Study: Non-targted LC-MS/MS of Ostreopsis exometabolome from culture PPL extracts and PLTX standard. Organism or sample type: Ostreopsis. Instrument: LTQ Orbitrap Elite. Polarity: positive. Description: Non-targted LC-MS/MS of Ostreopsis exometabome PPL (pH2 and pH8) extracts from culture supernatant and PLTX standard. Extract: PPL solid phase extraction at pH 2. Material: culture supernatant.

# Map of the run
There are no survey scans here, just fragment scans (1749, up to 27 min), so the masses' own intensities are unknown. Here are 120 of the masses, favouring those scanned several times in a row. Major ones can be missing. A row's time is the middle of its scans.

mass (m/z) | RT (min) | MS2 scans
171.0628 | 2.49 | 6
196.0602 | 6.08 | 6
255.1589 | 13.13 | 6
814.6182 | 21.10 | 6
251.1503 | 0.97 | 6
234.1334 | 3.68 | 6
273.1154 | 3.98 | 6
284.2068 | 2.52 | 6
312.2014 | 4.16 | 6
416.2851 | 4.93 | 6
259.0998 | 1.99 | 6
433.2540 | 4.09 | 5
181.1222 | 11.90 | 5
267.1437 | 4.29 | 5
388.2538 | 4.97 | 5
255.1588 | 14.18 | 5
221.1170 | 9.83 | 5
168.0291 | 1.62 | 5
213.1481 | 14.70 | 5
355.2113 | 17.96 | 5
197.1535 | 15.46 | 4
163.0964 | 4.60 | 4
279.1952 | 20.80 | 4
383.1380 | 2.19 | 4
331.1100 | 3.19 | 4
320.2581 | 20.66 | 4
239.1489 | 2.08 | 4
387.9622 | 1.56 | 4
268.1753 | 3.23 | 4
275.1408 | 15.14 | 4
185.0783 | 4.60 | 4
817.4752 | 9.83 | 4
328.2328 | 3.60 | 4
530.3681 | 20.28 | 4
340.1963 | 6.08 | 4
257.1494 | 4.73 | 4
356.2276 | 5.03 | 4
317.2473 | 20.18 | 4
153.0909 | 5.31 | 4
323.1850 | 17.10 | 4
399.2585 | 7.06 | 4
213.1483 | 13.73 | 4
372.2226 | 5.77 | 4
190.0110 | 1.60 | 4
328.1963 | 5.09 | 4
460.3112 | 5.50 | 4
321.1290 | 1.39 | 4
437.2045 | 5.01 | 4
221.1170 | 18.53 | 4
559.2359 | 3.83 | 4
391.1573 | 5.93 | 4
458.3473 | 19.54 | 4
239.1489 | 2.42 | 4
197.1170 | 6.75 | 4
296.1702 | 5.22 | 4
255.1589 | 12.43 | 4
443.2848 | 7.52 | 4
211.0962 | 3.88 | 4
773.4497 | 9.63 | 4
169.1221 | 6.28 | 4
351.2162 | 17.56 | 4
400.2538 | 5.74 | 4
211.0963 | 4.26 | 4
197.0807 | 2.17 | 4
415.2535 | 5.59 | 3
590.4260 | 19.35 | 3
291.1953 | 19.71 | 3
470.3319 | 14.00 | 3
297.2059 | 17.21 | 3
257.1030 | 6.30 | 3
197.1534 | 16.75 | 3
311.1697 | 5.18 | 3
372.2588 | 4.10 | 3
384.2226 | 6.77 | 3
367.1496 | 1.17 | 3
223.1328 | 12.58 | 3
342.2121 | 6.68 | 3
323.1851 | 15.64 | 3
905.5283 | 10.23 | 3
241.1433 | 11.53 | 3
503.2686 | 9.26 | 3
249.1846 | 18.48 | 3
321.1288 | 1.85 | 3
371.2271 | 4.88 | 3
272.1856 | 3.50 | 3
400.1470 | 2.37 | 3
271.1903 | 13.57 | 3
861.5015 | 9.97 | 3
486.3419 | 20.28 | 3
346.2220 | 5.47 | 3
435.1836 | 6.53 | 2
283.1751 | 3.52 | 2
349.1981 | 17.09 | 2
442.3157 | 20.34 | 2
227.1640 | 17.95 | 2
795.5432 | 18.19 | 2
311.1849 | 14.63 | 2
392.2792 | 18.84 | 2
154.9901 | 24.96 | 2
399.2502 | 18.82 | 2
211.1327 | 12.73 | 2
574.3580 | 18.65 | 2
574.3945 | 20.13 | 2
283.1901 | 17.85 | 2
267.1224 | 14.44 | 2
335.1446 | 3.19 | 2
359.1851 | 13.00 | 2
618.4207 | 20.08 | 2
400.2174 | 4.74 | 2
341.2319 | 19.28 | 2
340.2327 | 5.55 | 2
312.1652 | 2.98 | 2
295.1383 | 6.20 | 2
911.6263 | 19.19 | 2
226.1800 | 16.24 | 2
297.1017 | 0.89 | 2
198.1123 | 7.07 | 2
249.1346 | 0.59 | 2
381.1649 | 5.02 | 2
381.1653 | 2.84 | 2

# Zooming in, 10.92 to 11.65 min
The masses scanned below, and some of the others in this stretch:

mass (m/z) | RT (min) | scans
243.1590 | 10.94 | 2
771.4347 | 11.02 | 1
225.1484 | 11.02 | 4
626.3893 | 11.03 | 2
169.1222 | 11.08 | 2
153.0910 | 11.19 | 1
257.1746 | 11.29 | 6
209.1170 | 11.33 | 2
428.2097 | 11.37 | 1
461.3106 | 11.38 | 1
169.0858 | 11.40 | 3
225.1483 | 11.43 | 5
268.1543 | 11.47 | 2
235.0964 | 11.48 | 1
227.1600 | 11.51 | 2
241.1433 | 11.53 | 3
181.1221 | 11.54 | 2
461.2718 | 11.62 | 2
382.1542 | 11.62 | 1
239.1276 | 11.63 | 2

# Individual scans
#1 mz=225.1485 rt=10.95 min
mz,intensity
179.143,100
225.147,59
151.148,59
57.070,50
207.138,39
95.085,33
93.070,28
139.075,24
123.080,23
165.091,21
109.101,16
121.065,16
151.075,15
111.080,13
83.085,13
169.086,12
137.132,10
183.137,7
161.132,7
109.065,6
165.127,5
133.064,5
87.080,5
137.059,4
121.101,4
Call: Composition C13H21O3+; not identified further.

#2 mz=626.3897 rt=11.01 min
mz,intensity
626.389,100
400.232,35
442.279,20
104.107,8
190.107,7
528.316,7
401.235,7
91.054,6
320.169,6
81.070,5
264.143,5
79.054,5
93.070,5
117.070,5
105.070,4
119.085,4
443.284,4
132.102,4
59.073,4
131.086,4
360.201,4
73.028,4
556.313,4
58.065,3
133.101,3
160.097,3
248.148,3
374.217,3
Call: Small ions: 104.107 C5H14NO+, 93.070 C7H9+, 91.054 C7H7+, 81.070 C6H9+, 79.054 C6H7+. Tentative formulas, best first: C33H56NO10+, score 0.82.

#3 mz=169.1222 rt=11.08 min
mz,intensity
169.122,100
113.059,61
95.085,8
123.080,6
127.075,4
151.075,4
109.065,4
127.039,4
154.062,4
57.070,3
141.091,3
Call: Likely formula C10H16O2 ([M+H]+, ion C10H17O2+).

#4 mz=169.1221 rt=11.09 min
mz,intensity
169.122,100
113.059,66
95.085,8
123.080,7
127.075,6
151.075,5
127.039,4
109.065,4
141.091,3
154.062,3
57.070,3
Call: Likely formula C10H16O2 ([M+H]+, ion C10H17O2+).

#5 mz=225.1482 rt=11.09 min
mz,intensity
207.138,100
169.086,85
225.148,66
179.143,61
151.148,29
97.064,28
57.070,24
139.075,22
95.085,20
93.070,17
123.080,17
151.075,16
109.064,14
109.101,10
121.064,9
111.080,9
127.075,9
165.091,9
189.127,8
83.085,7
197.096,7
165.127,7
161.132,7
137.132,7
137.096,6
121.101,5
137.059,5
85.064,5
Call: Composition C13H21O3+; not identified further.

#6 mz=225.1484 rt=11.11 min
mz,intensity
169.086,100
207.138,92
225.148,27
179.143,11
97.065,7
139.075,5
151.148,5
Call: Composition C13H21O3+; not identified further.

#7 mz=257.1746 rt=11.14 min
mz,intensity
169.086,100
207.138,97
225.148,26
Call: Likely formula C14H24O4 ([M+H]+, ion C14H25O4+).

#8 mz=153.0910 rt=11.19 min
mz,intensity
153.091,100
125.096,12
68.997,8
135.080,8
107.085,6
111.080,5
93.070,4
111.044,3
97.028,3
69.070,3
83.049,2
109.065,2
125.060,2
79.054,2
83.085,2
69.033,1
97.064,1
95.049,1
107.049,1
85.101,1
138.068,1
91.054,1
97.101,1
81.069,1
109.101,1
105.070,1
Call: Likely formula C9H12O2 ([M+H]+, ion C9H13O2+).

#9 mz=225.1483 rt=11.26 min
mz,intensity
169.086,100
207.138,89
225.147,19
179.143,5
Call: Composition C13H21O3+; not identified further.

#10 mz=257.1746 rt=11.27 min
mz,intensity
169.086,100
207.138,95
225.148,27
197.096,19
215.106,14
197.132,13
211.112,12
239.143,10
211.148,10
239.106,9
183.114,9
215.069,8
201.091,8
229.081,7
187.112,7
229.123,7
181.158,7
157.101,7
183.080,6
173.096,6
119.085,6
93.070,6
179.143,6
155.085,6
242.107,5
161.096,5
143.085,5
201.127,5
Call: Losses from the precursor: CH4O to 225.148. Likely formula C14H24O4 ([M+H]+, ion C14H25O4+).

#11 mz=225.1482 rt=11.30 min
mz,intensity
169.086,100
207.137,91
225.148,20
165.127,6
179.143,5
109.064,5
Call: Composition C13H21O3+; not identified further.

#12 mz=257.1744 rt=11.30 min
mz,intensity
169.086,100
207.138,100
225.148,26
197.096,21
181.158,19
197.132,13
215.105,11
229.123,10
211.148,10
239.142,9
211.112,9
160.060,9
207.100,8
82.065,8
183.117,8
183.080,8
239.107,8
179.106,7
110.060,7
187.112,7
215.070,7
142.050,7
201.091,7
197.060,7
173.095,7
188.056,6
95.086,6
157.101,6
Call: Losses from the precursor: CH4O to 225.148. Likely formula C14H24O4 ([M+H]+, ion C14H25O4+).

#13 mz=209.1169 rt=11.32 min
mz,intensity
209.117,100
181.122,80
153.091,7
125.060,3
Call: Composition C12H17O3+; not identified further.

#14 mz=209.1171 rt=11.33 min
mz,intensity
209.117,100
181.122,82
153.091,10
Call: Composition C12H17O3+; not identified further.

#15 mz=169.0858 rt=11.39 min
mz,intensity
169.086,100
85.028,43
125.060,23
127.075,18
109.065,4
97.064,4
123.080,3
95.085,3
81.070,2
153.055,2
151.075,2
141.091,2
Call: Composition C9H13O3+; not identified further.

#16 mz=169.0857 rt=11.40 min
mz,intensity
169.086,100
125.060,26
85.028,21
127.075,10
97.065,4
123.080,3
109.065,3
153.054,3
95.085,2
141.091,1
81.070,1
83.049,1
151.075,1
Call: Composition C9H13O3+; not identified further.

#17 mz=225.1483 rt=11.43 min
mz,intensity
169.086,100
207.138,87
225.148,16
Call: Composition C13H21O3+; not identified further.

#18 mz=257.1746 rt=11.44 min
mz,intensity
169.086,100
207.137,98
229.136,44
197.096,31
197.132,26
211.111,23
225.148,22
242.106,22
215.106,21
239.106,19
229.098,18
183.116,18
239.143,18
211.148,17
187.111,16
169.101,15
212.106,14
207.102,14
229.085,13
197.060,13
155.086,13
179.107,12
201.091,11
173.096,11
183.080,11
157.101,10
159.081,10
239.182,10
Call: Losses from the precursor: CH4O to 225.148. Likely formula C14H24O4 ([M+H]+, ion C14H25O4+).

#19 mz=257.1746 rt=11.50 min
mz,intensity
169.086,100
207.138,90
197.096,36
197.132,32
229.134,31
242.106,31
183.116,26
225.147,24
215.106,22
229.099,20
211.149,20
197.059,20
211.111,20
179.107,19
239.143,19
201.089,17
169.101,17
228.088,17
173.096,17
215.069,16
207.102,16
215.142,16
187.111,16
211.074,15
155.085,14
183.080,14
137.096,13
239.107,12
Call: Losses from the precursor: CH4O to 225.147. Likely formula C14H24O4 ([M+H]+, ion C14H25O4+).

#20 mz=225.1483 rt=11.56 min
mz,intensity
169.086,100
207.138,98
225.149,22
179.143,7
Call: Composition C13H21O3+; not identified further.

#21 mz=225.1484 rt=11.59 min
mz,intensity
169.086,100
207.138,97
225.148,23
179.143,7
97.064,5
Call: Likely formula C13H20O3 ([M+H]+, ion C13H21O3+).

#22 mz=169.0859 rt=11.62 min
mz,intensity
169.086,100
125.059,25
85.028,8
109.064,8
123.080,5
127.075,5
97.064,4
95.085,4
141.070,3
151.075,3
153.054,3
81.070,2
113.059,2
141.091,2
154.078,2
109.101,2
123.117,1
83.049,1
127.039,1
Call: Composition C9H13O3+; not identified further.

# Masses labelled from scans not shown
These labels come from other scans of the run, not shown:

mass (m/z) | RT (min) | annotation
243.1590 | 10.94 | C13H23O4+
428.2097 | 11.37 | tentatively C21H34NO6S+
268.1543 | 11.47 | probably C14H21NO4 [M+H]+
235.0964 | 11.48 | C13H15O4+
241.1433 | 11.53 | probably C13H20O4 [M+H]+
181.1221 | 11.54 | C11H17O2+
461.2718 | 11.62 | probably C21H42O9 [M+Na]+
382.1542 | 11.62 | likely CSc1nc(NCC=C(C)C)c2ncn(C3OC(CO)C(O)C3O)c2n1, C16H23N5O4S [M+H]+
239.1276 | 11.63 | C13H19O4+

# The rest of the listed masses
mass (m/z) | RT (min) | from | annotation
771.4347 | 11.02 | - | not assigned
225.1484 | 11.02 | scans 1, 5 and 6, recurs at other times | C13H21O3+ (perhaps background, or a peak's tail)
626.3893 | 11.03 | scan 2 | not assigned
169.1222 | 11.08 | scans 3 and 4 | probably C10H16O2 [M+H]+
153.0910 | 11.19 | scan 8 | probably C9H12O2 [M+H]+
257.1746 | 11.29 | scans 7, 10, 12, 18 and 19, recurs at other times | probably C14H24O4 [M+H]+ (perhaps background, or a peak's tail)
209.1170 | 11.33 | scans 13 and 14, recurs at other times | C12H17O3+ (perhaps background, or a peak's tail)
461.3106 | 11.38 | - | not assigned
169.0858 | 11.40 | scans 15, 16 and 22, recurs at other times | C9H13O3+ (perhaps background, or a peak's tail)
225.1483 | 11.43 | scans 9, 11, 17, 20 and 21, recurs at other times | probably C13H20O3 [M+H]+ (perhaps background, or a peak's tail)
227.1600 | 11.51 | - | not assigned